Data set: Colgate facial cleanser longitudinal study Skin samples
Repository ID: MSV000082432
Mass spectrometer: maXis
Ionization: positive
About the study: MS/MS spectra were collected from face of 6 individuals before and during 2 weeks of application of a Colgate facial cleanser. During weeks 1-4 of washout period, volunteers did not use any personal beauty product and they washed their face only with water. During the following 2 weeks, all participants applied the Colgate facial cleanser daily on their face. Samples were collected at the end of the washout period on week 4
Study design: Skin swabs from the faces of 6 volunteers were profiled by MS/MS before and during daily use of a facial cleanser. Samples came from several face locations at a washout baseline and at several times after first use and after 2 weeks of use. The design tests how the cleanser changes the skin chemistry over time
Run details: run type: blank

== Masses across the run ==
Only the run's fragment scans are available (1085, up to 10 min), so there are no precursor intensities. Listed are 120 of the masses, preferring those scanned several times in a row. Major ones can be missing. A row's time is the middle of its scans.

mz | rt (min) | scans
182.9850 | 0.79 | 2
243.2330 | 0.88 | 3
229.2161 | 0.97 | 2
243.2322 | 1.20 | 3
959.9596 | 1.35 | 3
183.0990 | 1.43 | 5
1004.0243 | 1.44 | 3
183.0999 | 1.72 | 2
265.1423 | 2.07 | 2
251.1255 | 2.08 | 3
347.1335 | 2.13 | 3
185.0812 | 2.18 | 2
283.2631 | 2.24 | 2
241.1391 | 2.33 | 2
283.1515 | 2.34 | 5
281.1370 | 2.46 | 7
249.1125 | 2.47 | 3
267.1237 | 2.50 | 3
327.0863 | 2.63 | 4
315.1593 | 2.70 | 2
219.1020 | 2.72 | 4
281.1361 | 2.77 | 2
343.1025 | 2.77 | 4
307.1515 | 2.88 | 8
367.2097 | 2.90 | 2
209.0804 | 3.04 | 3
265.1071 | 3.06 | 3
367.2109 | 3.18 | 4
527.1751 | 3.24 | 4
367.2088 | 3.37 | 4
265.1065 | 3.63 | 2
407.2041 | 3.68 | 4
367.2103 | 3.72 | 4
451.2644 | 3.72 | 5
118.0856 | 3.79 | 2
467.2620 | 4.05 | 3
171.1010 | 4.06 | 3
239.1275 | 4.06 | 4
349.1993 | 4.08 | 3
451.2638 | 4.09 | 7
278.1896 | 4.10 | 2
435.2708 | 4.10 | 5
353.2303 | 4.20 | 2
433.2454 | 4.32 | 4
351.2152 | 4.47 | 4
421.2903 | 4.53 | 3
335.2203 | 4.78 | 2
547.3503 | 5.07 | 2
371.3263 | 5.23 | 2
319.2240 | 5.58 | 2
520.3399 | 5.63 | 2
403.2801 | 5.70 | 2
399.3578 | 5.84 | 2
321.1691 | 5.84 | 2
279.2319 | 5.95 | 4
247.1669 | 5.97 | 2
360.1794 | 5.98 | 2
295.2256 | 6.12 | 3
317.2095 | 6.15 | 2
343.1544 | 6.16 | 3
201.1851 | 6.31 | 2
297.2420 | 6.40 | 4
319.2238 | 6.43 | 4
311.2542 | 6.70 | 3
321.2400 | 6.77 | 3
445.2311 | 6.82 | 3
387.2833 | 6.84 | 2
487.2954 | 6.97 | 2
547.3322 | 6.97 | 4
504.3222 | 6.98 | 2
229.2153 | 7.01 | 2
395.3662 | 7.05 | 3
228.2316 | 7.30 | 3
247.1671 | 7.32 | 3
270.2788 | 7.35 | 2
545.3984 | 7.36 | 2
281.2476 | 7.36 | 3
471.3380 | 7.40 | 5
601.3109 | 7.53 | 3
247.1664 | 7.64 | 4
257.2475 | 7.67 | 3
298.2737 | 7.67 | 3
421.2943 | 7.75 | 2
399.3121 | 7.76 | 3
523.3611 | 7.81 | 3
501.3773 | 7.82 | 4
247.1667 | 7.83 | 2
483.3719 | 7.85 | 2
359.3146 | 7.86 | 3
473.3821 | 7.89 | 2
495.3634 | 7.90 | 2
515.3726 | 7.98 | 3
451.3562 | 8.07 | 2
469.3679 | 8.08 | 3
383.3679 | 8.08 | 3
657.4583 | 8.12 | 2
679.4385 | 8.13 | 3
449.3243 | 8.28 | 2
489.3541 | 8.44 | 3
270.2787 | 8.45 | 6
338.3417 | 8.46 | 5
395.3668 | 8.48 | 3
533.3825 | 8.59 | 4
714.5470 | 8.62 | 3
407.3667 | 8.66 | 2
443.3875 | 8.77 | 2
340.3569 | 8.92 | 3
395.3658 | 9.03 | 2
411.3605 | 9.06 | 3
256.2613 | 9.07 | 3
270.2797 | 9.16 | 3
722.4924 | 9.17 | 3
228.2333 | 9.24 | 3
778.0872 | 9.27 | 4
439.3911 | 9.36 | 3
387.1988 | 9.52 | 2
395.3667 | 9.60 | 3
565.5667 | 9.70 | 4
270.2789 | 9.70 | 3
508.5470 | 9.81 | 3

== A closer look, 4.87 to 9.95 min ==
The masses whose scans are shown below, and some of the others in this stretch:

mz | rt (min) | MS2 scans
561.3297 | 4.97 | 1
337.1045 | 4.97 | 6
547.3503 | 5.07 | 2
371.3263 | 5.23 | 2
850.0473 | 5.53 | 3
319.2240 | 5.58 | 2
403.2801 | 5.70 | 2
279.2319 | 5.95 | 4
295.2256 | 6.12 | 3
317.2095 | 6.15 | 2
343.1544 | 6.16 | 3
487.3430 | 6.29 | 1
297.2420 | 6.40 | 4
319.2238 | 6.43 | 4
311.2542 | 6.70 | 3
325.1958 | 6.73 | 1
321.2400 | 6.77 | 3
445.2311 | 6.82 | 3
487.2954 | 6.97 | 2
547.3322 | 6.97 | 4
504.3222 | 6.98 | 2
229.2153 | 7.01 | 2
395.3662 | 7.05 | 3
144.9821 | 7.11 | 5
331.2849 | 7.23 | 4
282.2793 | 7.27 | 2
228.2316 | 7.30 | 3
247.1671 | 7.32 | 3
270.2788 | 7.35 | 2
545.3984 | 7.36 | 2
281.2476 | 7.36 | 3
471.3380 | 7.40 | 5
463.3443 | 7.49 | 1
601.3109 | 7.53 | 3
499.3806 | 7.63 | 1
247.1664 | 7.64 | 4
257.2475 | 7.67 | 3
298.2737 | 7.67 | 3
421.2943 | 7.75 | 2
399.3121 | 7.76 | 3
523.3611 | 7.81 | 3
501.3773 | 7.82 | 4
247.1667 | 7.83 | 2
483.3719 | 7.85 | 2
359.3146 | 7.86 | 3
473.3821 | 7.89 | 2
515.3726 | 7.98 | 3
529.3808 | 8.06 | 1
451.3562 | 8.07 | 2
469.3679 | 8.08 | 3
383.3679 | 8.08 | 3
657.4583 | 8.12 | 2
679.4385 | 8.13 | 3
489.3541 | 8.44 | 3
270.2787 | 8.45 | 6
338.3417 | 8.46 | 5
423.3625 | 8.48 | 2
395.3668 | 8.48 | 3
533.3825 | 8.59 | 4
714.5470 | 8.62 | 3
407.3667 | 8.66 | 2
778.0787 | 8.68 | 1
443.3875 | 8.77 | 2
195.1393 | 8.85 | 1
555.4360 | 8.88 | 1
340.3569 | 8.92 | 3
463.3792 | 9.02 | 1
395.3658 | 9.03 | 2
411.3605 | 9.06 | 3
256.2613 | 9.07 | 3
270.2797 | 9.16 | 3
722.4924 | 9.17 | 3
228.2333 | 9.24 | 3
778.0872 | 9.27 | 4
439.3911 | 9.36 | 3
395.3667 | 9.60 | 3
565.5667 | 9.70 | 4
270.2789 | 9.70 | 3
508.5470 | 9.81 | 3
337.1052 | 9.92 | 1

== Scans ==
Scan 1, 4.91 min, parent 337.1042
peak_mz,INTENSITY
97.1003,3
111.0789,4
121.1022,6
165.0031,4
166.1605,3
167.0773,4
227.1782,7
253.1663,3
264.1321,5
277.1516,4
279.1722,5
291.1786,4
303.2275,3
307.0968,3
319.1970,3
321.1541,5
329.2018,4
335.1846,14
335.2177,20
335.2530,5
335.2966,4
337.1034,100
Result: Tentative composition C18H18NaO5+. Another ion of the same compound would help confirm this.

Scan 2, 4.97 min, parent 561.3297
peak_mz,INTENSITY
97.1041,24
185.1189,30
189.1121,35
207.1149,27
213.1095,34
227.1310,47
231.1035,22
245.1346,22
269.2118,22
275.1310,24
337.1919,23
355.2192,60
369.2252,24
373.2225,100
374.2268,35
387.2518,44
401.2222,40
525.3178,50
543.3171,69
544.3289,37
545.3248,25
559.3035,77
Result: Tentative composition C28H49O11+. This scan alone may not settle the call. Much of the strong signal is not assigned to this ion.

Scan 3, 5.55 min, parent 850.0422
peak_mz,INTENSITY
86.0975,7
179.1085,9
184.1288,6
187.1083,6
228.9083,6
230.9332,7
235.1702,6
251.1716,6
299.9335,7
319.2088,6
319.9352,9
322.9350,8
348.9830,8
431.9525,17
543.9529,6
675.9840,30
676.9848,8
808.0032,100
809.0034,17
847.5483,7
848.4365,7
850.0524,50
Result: Fragments with one fitting formula: 86.0975 C5H12N+. No confident formula. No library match.

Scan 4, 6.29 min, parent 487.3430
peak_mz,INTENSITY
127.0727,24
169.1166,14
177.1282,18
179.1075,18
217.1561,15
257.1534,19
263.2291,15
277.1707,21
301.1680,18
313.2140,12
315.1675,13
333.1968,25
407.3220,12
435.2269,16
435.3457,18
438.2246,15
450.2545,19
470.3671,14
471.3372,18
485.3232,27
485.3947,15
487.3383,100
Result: Tentative composition C30H47O5+. This scan alone may not settle the call. Much of the strong signal is not assigned to this ion.

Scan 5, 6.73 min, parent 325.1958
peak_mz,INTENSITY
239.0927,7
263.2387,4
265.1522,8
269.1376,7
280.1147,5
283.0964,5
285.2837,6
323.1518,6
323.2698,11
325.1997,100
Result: Composition C16H30NaO5+; not identified further. Another ion of the same compound would help confirm this.

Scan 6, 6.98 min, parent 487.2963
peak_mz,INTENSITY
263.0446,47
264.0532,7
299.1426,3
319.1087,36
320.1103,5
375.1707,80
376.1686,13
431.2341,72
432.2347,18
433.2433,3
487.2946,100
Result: [M+H]+ of C29H43O4P; best candidate, uncertain: CC(C)(C)c1cc2c(c(C(C)(C)C)c1)OP(=O)(O)Oc1c(cc(C(C)(C)C)cc1C(C)(C)C)C2. Likely class: Organic phosphoric acids and derivatives.
Possible structures for C29H43O4P [M+H]+ (probability): CC(C)(C)c1cc2c(c(C(C)(C)C)c1)OP(=O)(O)Oc1c(cc(C(C)(C)C)cc1C(C)(C)C)C2 (0.51); CC(C)(C)c1ccc2c(C(C)(C)C)c1Cc1c(C(C)(C)C)ccc(c1C(C)(C)C)OP(=O)(O)O2 (0.04); COP1(=O)Oc2c(cc(C(C)(C)C)cc2C(C)(C)C)-c2cc(C(C)(C)C)cc(C(C)(C)C)c2O1 (0.04); CC(C)(C)c1cc2c(c(C(C)(C)C)c1)Cc1c(cc(C(C)(C)C)cc1C(C)(C)C)OP(=O)(O)O2 (0.04); none of these (0.37)
Annotated peaks: 263.0446 C13H12O4P+; 319.1087 C17H20O4P+; 375.1707 C21H28O4P+; 431.2341 C25H36O4P+ loss of C4H8; 487.2946 precursor

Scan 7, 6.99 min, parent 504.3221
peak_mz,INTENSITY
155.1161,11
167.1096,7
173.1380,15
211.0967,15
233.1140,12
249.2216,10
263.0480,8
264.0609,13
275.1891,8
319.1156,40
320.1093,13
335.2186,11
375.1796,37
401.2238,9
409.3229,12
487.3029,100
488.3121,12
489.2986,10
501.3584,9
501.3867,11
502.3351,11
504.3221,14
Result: Comes out with scan 6, and the two masses fit one molecule, C29H43O4P, as [M+H]+ there and [M+NH4]+ here. That would make the ion C29H47NO4P+.

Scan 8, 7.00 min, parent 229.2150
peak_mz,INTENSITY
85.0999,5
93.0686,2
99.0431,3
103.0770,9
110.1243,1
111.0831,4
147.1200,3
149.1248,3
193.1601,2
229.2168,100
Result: Composition C14H29O2+; not identified further. This scan alone may not settle the call.

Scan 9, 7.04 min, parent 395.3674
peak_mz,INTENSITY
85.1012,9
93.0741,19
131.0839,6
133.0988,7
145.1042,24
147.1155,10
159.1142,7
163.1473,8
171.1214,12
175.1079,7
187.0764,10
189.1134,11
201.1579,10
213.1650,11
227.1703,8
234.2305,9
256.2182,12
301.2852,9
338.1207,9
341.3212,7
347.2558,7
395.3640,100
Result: Tentative composition C29H47+. This scan alone may not settle the call.

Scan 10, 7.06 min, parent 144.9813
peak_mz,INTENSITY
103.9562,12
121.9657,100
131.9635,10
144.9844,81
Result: Likely inorganic or metal-containing ion.

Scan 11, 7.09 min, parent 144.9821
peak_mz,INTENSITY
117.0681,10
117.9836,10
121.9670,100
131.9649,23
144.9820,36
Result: Likely inorganic or metal-containing ion.

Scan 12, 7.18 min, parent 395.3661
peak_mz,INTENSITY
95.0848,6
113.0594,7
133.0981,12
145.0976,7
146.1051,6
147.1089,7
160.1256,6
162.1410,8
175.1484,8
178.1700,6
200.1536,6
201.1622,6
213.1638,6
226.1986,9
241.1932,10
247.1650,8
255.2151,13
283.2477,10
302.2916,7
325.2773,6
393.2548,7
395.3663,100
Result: Tentative composition C29H47+. This scan alone may not settle the call.

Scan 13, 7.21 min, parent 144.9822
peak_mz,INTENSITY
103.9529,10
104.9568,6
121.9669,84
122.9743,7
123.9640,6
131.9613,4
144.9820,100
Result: Likely inorganic or metal-containing ion.

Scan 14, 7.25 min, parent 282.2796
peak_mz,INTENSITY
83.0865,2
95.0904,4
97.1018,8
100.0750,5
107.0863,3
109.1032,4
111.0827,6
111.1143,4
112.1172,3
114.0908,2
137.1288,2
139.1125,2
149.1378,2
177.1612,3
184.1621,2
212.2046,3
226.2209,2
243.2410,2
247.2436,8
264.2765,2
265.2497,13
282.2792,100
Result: Composition C18H36NO+; not identified further.

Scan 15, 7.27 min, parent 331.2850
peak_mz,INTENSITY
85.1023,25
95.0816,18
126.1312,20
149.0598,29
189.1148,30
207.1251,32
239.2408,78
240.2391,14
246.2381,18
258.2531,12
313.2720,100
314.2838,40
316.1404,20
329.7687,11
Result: Ion C19H39O4+, likely [M+H]+ of C19H38O4; structure open.

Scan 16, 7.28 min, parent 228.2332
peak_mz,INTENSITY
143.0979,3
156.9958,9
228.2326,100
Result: Tentative composition C14H30NO+. This scan alone may not settle the call.

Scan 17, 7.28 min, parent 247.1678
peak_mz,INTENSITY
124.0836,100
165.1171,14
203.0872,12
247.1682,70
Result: Tentative composition C12H19N6+. This scan alone may not settle the call. Much of the strong signal is not assigned to this ion.

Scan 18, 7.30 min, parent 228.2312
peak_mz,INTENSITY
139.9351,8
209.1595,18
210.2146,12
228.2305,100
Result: Tentative composition C14H30NO+. This scan alone may not settle the call.

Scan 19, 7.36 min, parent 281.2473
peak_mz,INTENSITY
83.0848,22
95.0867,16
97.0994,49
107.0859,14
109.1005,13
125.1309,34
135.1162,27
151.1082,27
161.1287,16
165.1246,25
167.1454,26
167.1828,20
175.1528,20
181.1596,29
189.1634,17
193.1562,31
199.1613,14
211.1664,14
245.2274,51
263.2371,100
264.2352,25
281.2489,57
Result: Composition C18H33O2+; not identified further. This scan alone may not settle the call. Much of the strong signal is not assigned to this ion.

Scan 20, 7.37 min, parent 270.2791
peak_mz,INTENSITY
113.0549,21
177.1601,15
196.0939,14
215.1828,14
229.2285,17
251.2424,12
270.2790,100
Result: Composition C17H36NO+; not identified further. This scan alone may not settle the call.

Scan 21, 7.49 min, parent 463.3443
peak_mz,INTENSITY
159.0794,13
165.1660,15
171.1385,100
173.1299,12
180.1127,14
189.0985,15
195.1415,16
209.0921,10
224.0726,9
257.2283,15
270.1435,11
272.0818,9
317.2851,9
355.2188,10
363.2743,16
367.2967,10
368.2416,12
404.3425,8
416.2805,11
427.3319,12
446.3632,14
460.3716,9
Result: Tentative composition C28H47O5+. This scan alone may not settle the call.

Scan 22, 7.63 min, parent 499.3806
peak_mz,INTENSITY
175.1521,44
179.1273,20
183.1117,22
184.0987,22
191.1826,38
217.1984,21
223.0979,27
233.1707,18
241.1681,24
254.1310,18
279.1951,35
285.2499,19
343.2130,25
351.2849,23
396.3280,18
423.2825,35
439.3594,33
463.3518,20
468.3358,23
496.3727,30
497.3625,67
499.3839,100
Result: Neutral losses: CH5N to 468.3358, C2H4O2 to 439.3594. No confident formula. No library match.

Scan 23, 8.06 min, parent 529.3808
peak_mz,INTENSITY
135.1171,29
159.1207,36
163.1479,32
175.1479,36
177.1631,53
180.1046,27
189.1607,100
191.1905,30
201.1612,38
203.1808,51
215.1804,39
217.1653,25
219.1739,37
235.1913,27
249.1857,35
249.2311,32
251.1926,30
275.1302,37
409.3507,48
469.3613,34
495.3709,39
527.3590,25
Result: Neutral losses: C2H4O2 to 469.3613. Fragments with one fitting formula: 163.1479 C12H19+, 135.1171 C10H15+. No confident formula. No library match.

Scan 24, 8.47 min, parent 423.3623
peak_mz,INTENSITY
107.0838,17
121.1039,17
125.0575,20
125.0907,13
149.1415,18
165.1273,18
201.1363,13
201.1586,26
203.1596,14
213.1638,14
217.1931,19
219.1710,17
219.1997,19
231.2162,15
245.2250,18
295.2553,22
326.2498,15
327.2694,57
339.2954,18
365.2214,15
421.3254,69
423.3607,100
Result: Tentative composition C30H47O+. This scan alone may not settle the call. Much of the strong signal is not assigned to this ion.

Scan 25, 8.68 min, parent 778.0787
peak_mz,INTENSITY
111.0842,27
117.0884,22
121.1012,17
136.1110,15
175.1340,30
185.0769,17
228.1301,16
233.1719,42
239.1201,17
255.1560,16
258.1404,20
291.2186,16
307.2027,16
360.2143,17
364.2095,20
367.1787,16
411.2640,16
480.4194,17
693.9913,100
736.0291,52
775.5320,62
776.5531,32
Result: Neutral losses: C3H6 to 736.0291. Fragments with one fitting formula: 121.1012 C9H13+. No confident formula. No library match.

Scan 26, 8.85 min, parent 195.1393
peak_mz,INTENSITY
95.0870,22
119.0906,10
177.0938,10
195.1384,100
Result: Composition C12H19O2+; not identified further. This scan alone may not settle the call.

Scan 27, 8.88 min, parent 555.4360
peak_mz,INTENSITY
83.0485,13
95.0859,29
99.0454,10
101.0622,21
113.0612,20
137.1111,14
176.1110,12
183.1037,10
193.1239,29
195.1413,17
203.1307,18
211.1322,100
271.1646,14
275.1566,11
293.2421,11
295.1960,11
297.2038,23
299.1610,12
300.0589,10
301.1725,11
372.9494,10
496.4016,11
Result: Fragments with one fitting formula: 95.0859 C7H11+. No confident formula. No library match.

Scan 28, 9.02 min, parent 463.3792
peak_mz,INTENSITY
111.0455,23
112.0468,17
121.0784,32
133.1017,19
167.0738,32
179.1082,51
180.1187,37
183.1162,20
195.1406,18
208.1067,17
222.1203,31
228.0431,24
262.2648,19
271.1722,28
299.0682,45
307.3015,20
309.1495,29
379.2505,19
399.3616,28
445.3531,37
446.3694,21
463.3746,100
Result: Tentative composition C29H51O4+. This scan alone may not settle the call. Much of the strong signal is not assigned to this ion.

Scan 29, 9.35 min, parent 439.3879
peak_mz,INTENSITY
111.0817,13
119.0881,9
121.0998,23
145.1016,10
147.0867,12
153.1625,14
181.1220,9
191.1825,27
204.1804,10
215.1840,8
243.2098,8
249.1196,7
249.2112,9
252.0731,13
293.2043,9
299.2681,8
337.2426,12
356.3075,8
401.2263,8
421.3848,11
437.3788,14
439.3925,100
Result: Fragments with one fitting formula: 153.1625 C11H21+, 145.1016 C11H13+. No confident formula. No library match.

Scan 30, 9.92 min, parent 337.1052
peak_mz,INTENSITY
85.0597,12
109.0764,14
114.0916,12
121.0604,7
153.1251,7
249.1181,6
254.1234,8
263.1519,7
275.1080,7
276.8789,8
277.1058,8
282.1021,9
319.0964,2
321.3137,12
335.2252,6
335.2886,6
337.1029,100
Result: Neutral losses: H2O to 319.0964. Fragments with one fitting formula: 109.0764 C6H9N2+. No confident formula. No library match.

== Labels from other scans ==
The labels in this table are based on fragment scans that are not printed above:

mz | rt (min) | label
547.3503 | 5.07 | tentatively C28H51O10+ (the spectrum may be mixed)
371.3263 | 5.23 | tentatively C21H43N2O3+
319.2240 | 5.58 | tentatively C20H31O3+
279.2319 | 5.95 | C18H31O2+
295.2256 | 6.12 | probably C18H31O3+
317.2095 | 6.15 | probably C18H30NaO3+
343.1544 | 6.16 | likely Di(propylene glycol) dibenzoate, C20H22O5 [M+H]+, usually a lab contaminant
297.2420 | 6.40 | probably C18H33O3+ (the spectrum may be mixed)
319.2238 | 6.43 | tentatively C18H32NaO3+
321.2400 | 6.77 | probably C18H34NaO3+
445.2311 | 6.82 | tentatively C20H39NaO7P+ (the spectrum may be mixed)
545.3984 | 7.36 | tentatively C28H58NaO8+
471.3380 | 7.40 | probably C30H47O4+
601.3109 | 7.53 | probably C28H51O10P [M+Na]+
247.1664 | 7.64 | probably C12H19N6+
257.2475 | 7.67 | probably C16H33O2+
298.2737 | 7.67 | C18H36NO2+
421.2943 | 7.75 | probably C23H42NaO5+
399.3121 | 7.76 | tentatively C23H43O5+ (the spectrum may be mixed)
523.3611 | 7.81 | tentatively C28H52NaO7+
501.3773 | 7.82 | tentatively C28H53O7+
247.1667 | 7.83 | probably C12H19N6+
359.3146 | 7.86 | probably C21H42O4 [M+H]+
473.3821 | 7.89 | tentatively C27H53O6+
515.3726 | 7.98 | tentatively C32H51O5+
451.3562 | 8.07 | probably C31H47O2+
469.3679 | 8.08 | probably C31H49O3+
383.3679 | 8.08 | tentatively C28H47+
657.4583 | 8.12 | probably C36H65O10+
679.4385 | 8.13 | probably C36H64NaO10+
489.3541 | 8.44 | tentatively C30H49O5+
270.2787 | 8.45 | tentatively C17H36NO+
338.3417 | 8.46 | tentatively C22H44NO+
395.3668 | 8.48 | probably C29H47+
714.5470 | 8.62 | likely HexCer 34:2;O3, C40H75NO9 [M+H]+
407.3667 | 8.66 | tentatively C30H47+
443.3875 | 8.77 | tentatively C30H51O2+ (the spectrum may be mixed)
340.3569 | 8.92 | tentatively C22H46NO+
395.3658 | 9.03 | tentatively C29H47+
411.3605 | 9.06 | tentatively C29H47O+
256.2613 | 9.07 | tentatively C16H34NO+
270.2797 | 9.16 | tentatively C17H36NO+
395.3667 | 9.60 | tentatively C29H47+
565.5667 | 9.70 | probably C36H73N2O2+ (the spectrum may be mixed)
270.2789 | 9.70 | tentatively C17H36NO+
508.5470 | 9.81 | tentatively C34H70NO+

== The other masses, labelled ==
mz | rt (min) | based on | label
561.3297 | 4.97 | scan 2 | tentatively C28H49O11+ (the spectrum may be mixed)
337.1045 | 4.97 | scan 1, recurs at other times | tentatively C18H18NaO5+ (perhaps background, or a peak's tail)
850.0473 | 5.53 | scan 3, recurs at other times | no label (perhaps background, or a peak's tail)
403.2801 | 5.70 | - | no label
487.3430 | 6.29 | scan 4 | tentatively C30H47O5+ (the spectrum may be mixed)
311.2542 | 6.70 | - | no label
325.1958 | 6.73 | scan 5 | probably C16H30NaO5+
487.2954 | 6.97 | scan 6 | tentatively CC(C)(C)c1cc2c(c(C(C)(C)C)c1)OP(=O)(O)Oc1c(cc(C(C)(C)C)cc1C(C)(C)C)C2, C29H43O4P [M+H]+, usually a lab contaminant
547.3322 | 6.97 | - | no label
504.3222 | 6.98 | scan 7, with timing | probably [M+NH4]+ of the molecule that gives 487.2954 (C29H43O4P), usually a lab contaminant
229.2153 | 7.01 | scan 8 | probably C14H29O2+
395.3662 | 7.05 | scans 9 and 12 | tentatively C29H47+
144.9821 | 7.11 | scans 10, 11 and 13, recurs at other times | probably an inorganic or metal-containing ion (perhaps background, or a peak's tail)
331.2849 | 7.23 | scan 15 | probably C19H38O4 [M+H]+
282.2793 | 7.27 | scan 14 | probably C18H36NO+
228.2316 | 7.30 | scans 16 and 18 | tentatively C14H30NO+
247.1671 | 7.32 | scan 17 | tentatively C12H19N6+ (the spectrum may be mixed)
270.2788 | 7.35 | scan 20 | probably C17H36NO+
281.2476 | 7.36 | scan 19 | probably C18H33O2+ (the spectrum may be mixed)
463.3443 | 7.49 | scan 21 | tentatively C28H47O5+
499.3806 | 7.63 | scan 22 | no label
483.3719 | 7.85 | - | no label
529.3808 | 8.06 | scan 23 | no label
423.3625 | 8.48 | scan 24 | tentatively C30H47O+ (the spectrum may be mixed)
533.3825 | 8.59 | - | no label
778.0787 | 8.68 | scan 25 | no label
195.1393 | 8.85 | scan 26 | probably C12H19O2+
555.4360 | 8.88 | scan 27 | no label
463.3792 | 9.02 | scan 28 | tentatively C29H51O4+ (the spectrum may be mixed)
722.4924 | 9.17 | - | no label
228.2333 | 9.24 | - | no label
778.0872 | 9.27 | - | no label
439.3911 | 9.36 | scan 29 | no label
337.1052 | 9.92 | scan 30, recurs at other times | no label (perhaps background, or a peak's tail)

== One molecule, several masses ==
- At 6.97 min, 2 masses probably come from one molecule, tentatively CC(C)(C)c1cc2c(c(C(C)(C)C)c1)OP(=O)(O)Oc1c(cc(C(C)(C)C)cc1C(C)(C)C)C2 (C29H43O4P), usually a lab contaminant: 487.2954 [M+H]+ and 504.3222 [M+NH4]+.